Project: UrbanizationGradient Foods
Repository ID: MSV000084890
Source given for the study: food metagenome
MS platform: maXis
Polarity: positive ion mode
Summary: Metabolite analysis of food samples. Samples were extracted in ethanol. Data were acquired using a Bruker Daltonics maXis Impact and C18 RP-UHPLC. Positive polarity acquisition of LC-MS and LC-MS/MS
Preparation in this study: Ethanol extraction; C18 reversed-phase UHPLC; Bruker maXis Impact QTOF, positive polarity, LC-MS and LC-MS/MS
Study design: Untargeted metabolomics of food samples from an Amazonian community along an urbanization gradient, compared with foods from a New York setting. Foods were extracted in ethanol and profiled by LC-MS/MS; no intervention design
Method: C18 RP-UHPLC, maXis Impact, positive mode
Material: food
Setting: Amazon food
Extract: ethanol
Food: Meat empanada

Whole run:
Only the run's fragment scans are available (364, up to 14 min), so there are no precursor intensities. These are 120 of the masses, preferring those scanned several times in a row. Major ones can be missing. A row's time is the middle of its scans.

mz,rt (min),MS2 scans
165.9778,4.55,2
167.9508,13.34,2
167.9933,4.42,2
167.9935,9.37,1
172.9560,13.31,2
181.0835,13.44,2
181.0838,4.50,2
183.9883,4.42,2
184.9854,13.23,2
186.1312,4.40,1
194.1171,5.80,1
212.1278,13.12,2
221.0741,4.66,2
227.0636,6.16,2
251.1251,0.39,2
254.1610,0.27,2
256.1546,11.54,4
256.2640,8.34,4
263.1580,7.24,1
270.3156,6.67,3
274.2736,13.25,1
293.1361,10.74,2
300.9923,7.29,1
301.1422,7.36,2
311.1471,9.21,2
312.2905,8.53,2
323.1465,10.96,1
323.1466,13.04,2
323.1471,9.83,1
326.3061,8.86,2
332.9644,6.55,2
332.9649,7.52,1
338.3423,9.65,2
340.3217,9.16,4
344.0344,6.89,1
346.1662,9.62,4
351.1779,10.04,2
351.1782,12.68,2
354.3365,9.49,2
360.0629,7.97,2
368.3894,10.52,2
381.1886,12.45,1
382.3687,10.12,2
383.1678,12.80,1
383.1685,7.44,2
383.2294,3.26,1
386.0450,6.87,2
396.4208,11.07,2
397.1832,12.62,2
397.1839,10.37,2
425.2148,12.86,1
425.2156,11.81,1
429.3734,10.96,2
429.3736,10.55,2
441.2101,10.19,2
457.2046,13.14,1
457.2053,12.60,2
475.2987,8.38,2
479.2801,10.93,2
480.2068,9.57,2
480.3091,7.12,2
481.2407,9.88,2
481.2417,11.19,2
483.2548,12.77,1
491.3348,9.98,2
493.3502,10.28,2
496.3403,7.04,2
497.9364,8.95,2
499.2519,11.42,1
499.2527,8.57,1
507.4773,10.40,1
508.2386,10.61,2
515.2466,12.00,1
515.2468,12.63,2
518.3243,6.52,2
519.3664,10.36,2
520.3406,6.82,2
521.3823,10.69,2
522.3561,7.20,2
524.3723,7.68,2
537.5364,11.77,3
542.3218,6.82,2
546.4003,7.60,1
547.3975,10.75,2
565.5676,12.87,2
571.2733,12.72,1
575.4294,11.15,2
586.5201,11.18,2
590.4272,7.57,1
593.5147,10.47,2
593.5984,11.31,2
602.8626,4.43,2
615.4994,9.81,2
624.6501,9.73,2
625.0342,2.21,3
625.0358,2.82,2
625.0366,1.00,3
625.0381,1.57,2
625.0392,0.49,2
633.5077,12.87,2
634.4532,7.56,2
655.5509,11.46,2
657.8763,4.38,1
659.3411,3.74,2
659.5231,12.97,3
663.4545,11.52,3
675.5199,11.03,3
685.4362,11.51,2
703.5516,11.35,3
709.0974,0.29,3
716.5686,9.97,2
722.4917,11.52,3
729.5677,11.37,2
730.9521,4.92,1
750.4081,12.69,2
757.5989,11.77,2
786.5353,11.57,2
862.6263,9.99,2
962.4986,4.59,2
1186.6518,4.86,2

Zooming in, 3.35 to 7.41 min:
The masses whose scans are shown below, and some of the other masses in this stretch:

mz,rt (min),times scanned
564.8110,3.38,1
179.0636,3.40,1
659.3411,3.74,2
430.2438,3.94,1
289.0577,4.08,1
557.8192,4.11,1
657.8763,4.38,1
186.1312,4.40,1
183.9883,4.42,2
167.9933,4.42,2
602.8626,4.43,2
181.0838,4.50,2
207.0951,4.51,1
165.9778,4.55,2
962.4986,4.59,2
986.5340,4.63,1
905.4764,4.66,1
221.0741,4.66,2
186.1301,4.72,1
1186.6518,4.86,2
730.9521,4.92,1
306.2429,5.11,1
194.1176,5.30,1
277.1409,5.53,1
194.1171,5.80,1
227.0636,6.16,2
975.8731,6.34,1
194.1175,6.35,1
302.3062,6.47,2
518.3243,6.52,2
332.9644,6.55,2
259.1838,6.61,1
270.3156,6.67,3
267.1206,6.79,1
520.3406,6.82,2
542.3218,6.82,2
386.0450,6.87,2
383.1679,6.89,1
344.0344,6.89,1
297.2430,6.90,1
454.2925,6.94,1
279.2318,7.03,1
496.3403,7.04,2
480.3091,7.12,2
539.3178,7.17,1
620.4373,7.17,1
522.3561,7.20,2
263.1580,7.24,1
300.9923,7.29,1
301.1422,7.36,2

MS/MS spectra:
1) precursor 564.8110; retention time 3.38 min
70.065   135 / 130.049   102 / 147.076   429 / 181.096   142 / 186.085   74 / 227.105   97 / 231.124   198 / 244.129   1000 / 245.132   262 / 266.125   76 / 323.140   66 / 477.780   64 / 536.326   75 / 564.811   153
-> Low-mass fragments fit 147.076 C5H11N2O3+, 130.049 C5H8NO3+, 70.065 C4H8N+.

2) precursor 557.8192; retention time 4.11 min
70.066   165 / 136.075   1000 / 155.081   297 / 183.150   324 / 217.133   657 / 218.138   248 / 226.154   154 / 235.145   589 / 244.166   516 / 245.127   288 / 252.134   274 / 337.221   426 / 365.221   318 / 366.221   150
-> Low-mass fragments fit 70.066 C4H8N+. Often a marker: 70.066 (proline immonium); isomers are possible.

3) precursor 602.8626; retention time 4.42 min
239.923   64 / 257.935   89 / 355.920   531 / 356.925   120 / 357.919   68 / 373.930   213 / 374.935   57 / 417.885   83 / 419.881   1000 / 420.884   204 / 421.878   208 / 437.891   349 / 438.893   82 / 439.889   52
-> Reads as inorganic or metal-containing ion.

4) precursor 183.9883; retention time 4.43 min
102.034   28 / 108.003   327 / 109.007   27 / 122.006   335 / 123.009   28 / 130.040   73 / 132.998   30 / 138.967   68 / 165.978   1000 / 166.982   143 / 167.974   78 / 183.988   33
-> Tentatively 2-hydroxysulfanyl-1,3-benzothiazole, OSc1nc2ccccc2s1 (C7H5NOS2, [M+H]+).
Candidates for C7H5NOS2 [M+H]+, with the chance of each:
2-hydroxysulfanyl-1,3-benzothiazole, OSc1nc2ccccc2s1 0.60
other 0.40
Peaks:
108.003 = C6H4S+•
122.006 = C6H4NS+ (CH2OS lost)
165.978 = C7H4NS2+ (H2O lost)
183.988 = precursor

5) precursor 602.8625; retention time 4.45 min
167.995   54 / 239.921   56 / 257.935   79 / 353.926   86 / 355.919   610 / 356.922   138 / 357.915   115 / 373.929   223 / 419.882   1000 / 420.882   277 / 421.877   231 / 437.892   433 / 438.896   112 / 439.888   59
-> Reads as inorganic or metal-containing ion.

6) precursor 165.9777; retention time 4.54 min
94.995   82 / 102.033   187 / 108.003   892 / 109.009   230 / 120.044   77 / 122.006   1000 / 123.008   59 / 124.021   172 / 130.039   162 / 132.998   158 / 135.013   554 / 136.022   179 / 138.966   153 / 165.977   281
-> Composition C7H4NS2+; not identified further. This ion alone may not settle the call.
Peaks:
94.995 = C5H3S+ (C2HNS lost)
102.033 = C7H4N+ (S2 lost)
108.003 = C6H4S+•
122.006 = C6H4NS+ (CS lost)
165.977 = precursor

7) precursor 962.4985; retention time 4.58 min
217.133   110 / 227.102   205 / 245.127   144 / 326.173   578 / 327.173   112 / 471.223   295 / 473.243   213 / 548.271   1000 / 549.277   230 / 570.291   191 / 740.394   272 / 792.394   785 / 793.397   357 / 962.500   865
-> Likely formula C48H67N9O12 ([M+H]+, ion C48H68N9O12+). Likely class: Carboxylic acids and derivatives.
Candidates for C48H67N9O12 [M+H]+, with the chance of each:
CC(NC(=O)C(N)C(C)C)C(=O)N1CCCC1C(=O)NC(Cc1ccccc1)C(=O)N1CCCC1C(=O)NC(CCC(=O)O)C(=O)NC(C(=O)NC(Cc1ccccc1)C(=O)NCC(=O)O)C(C)C (in silico) 0.14
other 0.86
Peaks:
217.133 = C13H17N2O+
245.127 = C14H17N2O2+
326.173 = C16H20N7O+
962.500 = precursor

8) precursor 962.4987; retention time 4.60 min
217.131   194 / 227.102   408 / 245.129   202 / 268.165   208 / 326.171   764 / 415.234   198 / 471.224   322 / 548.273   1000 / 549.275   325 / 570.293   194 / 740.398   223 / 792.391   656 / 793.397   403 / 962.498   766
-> Likely formula C48H67N9O12 ([M+H]+, ion C48H68N9O12+).
Candidates for C48H67N9O12 [M+H]+, with the chance of each:
CC(NC(=O)C(N)C(C)C)C(=O)N1CCCC1C(=O)NC(Cc1ccccc1)C(=O)N1CCCC1C(=O)NC(CCC(=O)O)C(=O)NC(C(=O)NC(Cc1ccccc1)C(=O)NCC(=O)O)C(C)C (in silico) 0.14
other 0.86
Peaks:
227.102 = C10H15N2O4+
245.129 = C14H17N2O2+
268.165 = C13H22N3O3+
793.397 = C42H57N4O11+
962.498 = precursor

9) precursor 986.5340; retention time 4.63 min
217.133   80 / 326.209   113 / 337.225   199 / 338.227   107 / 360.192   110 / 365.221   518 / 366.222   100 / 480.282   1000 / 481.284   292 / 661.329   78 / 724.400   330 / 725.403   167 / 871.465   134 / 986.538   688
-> [M+H]+ of C51H71N9O11; a weak lead is CCC(C)C(NC(=O)C1CCCN1C(=O)CNC(=O)C1CCCN1C(=O)C(Cc1ccccc1)NC(=O)C1CCCN1C(=O)C(Cc1ccc(O)cc1)NC(=O)C(N)C(C)C)C(=O)N1CCCC1C(=O)O or something close to it. Likely class: Carboxylic acids and derivatives.
Peaks:
217.133 = C13H17N2O+
871.465 = C46H63N8O9+
986.538 = precursor

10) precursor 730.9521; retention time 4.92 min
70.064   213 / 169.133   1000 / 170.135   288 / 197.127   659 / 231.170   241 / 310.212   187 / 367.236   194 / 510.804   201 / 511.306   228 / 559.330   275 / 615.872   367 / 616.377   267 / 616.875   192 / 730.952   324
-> Low-mass fragments fit 169.133 C9H17N2O+, 70.064 C4H8N+. Often a marker: 70.064 (proline immonium); isomers are possible.

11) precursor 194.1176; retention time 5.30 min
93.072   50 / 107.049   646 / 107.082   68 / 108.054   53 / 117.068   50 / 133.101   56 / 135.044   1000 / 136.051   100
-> Composition C11H16NO2+; not identified further.
Candidates, with the chance of each:
(4-carboxyphenyl)methyl-trimethylazanium, C[N+](C)(C)Cc1ccc(C(=O)O)cc1 as [M]+ 0.14
2-phenyl-2-(trimethylazaniumyl)acetate, C[N+](C)(C)C(C(=O)[O-])c1ccccc1 as [M+H]+ 0.03
C[N+](C)(C)CC(=O)c1ccc(O)cc1 as [M]+ (in silico) 0.03
other 0.80
Peaks:
107.049 = C7H7O+ (C4H9NO lost)
133.101 = C10H13+ (CH3NO2 lost)
135.044 = C8H7O2+ (C3H9N lost)
136.051 = C8H8O2+•

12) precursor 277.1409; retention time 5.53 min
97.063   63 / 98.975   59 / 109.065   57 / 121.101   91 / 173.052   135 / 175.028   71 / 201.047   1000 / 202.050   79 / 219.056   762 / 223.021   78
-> Low-mass fragments fit 121.101 C9H13+, 109.065 C7H9O+.

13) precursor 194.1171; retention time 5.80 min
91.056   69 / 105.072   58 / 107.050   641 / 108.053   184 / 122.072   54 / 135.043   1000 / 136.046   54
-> Composition C11H16NO2+; not identified further.
Candidates, with the chance of each:
(4-carboxyphenyl)methyl-trimethylazanium, C[N+](C)(C)Cc1ccc(C(=O)O)cc1 as [M]+ 0.14
2-phenyl-2-(trimethylazaniumyl)acetate, C[N+](C)(C)C(C(=O)[O-])c1ccccc1 as [M+H]+ 0.03
C[N+](C)(C)CC(=O)c1ccc(O)cc1 as [M]+ (in silico) 0.03
other 0.80
Peaks:
107.050 = C7H7O+ (C4H9NO lost)
135.043 = C8H7O2+ (C3H9N lost)

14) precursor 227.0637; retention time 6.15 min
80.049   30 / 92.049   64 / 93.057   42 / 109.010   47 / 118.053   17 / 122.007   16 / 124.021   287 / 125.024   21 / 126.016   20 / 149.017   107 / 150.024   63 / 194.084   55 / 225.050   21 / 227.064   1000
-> Tentatively N-phenyl-1,3-benzothiazol-2-amine, c1ccc(Nc2nc3ccccc3s2)cc1 (C13H10N2S, [M+H]+). Likely class: Benzothiazoles.
Candidates for C13H10N2S [M+H]+, with the chance of each:
N-phenyl-1,3-benzothiazol-2-amine, c1ccc(Nc2nc3ccccc3s2)cc1 0.56
other 0.44
Peaks:
80.049 = C5H6N+
92.049 = C6H6N+
93.057 = C6H7N+•
109.010 = C6H5S+
122.007 = C6H4NS+
124.021 = C6H6NS+
149.017 = C7H5N2S+ (C6H6 lost)
150.024 = C7H6N2S+•
194.084 = C13H10N2+•
227.064 = precursor

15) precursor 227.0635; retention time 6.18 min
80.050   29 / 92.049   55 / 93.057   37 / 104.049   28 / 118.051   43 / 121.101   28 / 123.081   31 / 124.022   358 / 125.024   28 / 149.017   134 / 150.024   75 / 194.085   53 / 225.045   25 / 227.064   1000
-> Tentatively N-phenyl-1,3-benzothiazol-2-amine, c1ccc(Nc2nc3ccccc3s2)cc1 (C13H10N2S, [M+H]+). Likely class: Benzothiazoles.
Candidates for C13H10N2S [M+H]+, with the chance of each:
N-phenyl-1,3-benzothiazol-2-amine, c1ccc(Nc2nc3ccccc3s2)cc1 0.54
other 0.46
Peaks:
80.050 = C5H6N+
92.049 = C6H6N+
93.057 = C6H7N+•
104.049 = C7H6N+
124.022 = C6H6NS+
149.017 = C7H5N2S+ (C6H6 lost)
150.024 = C7H6N2S+•
227.064 = precursor

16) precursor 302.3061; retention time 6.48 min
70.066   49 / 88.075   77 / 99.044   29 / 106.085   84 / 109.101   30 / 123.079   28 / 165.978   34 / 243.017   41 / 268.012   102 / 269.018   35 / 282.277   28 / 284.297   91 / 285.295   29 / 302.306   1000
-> Tentative composition C18H40NO2+.

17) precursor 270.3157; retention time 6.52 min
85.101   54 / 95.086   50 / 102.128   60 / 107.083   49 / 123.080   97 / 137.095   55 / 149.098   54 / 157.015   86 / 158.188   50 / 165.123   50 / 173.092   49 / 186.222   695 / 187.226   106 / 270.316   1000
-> Tentative composition C18H40N+. This spectrum alone may not be enough to confirm it.
Peaks:
85.101 = C6H13+
102.128 = C6H16N+
186.222 = C12H28N+ (C6H12 lost)
270.316 = precursor

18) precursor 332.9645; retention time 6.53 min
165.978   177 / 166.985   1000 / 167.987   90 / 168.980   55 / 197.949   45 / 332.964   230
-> Reads as inorganic or metal-containing ion.

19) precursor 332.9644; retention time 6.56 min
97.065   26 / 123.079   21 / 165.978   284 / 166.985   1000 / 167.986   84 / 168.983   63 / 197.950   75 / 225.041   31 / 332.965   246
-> Reads as inorganic or metal-containing ion. A better scan would help confirm this.

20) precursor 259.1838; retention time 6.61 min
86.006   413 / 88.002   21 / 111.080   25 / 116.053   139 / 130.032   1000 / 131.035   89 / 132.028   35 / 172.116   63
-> Likely formula C13H26N2OS ([M+H]+, ion C13H27N2OS+). Likely class: Oxazinanes.
Candidates for C13H26N2OS [M+H]+, with the chance of each:
CCCCN(CCCC)C(=S)N1CCOCC1 (in silico) 0.21
other 0.79
Peaks:
86.006 = C3H4NS+
116.053 = C5H10NS+
130.032 = C5H8NOS+
172.116 = C9H18NS+ (C4H9NO lost)

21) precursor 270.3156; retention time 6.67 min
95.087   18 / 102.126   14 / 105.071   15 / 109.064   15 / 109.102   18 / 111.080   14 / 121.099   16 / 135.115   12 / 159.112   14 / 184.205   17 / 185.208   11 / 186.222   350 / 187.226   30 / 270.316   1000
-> Composition C18H40N+; not identified further. Likely class: Organonitrogen compounds. A better scan would help confirm this.
Peaks:
184.205 = C12H26N+ (C6H14 lost)
186.222 = C12H28N+ (C6H12 lost)
270.316 = precursor

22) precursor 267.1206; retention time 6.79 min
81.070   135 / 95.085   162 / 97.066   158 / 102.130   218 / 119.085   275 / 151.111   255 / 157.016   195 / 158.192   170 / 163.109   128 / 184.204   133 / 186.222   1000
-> Tentative composition C12H20NaO5+. This spectrum alone may not be enough to confirm it. Some main peaks are unassigned, so the spectrum may be mixed.

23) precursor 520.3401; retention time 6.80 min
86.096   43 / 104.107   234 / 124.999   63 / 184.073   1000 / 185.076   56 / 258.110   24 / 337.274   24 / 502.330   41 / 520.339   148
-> [M+H]+ of LPC 18:2, C26H50NO7P (rule-based lipid annotation).
Peaks:
86.096 = C5H12N+
104.107 = C5H14NO+
124.999 = C2H6O4P+
184.073 = C5H15NO4P+
502.330 = C26H49NO6P+ (H2O lost)
520.339 = precursor

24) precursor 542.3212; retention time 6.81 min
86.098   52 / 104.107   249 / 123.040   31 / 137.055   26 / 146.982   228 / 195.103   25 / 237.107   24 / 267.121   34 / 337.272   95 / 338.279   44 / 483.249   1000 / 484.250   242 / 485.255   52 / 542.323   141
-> Elutes with scan 23, and together they fit one molecule, C26H50NO7P, as [M+H]+ there and [M+Na]+ here. The ion is then C26H50NNaO7P+.
Peaks:
104.107 = C5H14NO+
146.982 = C2H5NaO4P+
483.249 = C23H41NaO7P+ (C3H9N lost)
542.323 = precursor

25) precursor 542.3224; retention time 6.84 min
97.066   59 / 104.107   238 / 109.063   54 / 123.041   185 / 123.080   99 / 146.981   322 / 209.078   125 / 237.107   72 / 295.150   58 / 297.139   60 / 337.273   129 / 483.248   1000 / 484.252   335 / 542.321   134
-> Appears at about the same time as scan 23, and together they fit one molecule, C26H50NO7P, as [M+H]+ there and [M+Na]+ here. That would make the ion C26H50NNaO7P+.
Peaks:
104.107 = C5H14NO+
109.063 = C5H10NaO+
146.981 = C2H5NaO4P+
337.273 = C21H37O3+
483.248 = C23H41NaO7P+ (C3H9N lost)
542.321 = precursor

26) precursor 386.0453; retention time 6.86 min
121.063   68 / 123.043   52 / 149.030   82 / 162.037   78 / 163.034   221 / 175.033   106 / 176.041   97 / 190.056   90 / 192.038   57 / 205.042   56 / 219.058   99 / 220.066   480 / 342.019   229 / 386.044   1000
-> Likely formula C18H15N3OS3 ([M+H]+, ion C18H16N3OS3+). Likely class: Benzothiazoles.
Candidates for C18H15N3OS3 [M+H]+, with the chance of each:
c1ccc2sc(Sc3ccc4nc(N5CCOCC5)sc4c3)nc2c1 (in silico) 0.11
c1ccc2sc(Sc3cc4c(N5CCOCC5)nccc4s3)nc2c1 (in silico) 0.03
other 0.86
Peaks:
121.063 = C6H7N3+•
162.037 = C9H8NS+
175.033 = C9H7N2S+
190.056 = C10H10N2S+•
205.042 = C10H9N2OS+
219.058 = C11H11N2OS+
220.066 = C11H12N2OS+•
342.019 = C16H12N3S3+ (C2H4O lost)
386.044 = precursor

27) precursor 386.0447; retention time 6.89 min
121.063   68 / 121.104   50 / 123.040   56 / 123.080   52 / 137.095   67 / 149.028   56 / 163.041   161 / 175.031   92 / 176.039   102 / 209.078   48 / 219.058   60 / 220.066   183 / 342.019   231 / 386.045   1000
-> Likely formula C18H15N3OS3 ([M+H]+, ion C18H16N3OS3+). Likely class: Benzothiazoles. A better scan would help confirm this.
Candidates for C18H15N3OS3 [M+H]+, with the chance of each:
c1ccc2sc(Sc3ccc4nc(N5CCOCC5)sc4c3)nc2c1 (in silico) 0.10
other 0.90
Peaks:
121.063 = C6H7N3+•
149.028 = C8H7NS+•
175.031 = C9H7N2S+
176.039 = C9H8N2S+•
219.058 = C11H11N2OS+
220.066 = C11H12N2OS+•
342.019 = C16H12N3S3+ (C2H4O lost)
386.045 = precursor

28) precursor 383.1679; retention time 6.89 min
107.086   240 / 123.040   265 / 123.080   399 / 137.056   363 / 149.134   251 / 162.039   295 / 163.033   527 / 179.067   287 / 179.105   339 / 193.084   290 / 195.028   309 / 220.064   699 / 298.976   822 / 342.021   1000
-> Low-mass fragments fit 107.086 C8H11+.

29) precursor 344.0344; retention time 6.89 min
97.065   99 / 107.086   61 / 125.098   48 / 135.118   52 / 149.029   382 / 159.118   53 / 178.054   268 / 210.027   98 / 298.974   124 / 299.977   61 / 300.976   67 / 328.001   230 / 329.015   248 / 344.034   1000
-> Low-mass fragments fit 107.086 C8H11+, 97.065 C6H9O+.

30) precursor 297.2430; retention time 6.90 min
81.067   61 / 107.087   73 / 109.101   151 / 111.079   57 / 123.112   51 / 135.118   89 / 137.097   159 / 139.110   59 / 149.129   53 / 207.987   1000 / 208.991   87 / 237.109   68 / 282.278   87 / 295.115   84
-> Tentative composition C18H33O3+. Some main peaks are unassigned, so the spectrum may be mixed.

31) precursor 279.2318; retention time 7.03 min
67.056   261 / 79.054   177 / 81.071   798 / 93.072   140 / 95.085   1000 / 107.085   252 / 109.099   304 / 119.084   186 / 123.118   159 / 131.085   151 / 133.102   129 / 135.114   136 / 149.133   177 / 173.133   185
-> Composition C18H31O2+; not identified further. Likely class: Fatty Acyls. A better scan would help confirm this.
Peaks:
79.054 = C6H7+
81.071 = C6H9+
95.085 = C7H11+
107.085 = C8H11+
131.085 = C10H11+
149.133 = C11H17+

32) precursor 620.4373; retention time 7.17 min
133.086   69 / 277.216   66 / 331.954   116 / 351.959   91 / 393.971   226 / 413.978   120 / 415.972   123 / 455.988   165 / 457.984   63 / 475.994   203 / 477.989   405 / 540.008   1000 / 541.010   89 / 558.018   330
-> Tentative composition C32H62NO10+. This spectrum alone may not be enough to confirm it. Some main peaks are unassigned, so the spectrum may be mixed.

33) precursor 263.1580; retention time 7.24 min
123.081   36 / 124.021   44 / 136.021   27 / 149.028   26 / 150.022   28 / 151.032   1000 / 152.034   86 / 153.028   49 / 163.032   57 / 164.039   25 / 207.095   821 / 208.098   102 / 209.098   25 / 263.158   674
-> Tentatively N,N-dibutyl-1,3-benzothiazol-2-amine, CCCCN(CCCC)c1nc2ccccc2s1 (C15H22N2S, [M+H]+). Likely class: Benzothiazoles.
Candidates for C15H22N2S [M+H]+, with the chance of each:
N,N-dibutyl-1,3-benzothiazol-2-amine, CCCCN(CCCC)c1nc2ccccc2s1 0.52
N,N-bis(2-methylpropyl)-1,3-benzothiazol-2-amine, CC(C)CN(CC(C)C)c1nc2ccccc2s1 0.04
other 0.44
Peaks:
124.021 = C6H6NS+
151.032 = C7H7N2S+
163.032 = C8H7N2S+
207.095 = C11H15N2S+ (C4H8 lost)
263.158 = precursor

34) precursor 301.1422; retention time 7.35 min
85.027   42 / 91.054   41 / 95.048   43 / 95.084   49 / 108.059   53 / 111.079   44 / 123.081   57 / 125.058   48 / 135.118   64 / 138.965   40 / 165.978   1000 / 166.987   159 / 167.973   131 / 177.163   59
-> Tentative composition C16H22NaO4+. This ion alone may not settle the call. Some main peaks are unassigned, so the spectrum may be mixed.

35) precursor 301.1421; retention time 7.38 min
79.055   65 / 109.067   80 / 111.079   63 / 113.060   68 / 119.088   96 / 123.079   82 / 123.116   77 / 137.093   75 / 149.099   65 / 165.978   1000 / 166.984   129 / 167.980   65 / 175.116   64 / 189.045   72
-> Tentative composition C16H22NaO4+. This ion alone may not settle the call. Some main peaks are unassigned, so the spectrum may be mixed.

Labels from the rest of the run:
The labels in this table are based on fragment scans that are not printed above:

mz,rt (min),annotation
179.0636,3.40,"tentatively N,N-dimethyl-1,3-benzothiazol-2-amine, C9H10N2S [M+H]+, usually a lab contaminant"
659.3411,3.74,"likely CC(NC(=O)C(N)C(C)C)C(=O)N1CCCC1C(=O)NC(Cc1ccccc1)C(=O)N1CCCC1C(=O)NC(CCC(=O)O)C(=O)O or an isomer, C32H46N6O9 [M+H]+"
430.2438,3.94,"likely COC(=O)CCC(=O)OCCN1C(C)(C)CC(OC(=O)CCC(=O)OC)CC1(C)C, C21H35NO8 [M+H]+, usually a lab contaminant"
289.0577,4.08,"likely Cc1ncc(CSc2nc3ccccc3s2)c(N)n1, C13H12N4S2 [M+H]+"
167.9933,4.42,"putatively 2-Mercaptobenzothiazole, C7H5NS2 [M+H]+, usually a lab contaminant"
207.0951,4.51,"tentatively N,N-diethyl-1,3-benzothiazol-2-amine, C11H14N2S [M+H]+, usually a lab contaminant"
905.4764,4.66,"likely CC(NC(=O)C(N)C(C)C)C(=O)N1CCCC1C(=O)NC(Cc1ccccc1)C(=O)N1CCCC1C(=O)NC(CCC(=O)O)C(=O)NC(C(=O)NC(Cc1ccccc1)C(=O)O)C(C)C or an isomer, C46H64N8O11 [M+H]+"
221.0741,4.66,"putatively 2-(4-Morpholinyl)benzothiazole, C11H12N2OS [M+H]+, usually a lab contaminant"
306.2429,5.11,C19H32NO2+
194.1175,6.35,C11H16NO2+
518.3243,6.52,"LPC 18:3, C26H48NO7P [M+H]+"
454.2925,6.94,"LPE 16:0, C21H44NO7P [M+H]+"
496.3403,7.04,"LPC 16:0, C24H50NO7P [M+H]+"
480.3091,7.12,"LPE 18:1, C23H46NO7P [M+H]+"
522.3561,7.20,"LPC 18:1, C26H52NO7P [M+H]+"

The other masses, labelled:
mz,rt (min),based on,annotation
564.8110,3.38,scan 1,unknown
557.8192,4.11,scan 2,unknown
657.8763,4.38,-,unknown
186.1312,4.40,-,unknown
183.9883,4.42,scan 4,"tentatively 2-hydroxysulfanyl-1,3-benzothiazole, C7H5NOS2 [M+H]+, usually a lab contaminant"
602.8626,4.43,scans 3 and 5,probably an inorganic or metal-containing ion
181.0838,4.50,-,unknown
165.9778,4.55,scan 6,probably C7H4NS2+
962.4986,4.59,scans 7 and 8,probably C48H67N9O12 [M+H]+
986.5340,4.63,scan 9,"tentatively CCC(C)C(NC(=O)C1CCCN1C(=O)CNC(=O)C1CCCN1C(=O)C(Cc1ccccc1)NC(=O)C1CCCN1C(=O)C(Cc1ccc(O)cc1)NC(=O)C(N)C(C)C)C(=O)N1CCCC1C(=O)O or an isomer, C51H71N9O11 [M+H]+"
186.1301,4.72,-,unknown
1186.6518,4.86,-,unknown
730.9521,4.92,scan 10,unknown
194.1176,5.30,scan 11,C11H16NO2+
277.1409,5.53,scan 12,unknown
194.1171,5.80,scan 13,C11H16NO2+
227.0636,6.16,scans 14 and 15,"tentatively N-phenyl-1,3-benzothiazol-2-amine, C13H10N2S [M+H]+, usually a lab contaminant"
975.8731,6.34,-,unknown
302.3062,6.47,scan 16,tentatively C18H40NO2+
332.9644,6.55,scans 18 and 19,probably an inorganic or metal-containing ion
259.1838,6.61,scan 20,probably C13H26N2OS [M+H]+
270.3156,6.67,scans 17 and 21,tentatively C18H40N+
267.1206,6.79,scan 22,tentatively C12H20NaO5+ (the spectrum may be mixed)
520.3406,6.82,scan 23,"LPC 18:2, C26H50NO7P [M+H]+"
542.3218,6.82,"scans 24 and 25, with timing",probably [M+Na]+ of the molecule that gives 520.3406 (LPC 18:2)
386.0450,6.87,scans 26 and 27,probably C18H15N3OS3 [M+H]+
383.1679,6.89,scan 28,unknown
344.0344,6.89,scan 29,unknown
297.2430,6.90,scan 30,tentatively C18H33O3+ (the spectrum may be mixed)
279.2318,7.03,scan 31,probably C18H31O2+
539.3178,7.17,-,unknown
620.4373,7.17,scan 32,tentatively C32H62NO10+ (the spectrum may be mixed)
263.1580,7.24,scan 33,"tentatively N,N-dibutyl-1,3-benzothiazol-2-amine, C15H22N2S [M+H]+, usually a lab contaminant"
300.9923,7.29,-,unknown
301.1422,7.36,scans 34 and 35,tentatively C16H22NaO4+ (the spectrum may be mixed)

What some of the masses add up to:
- At 6.82 min, 2 masses probably come from one molecule, LPC 18:2 (C26H50NO7P): 520.3406 [M+H]+ and 542.3218 [M+Na]+.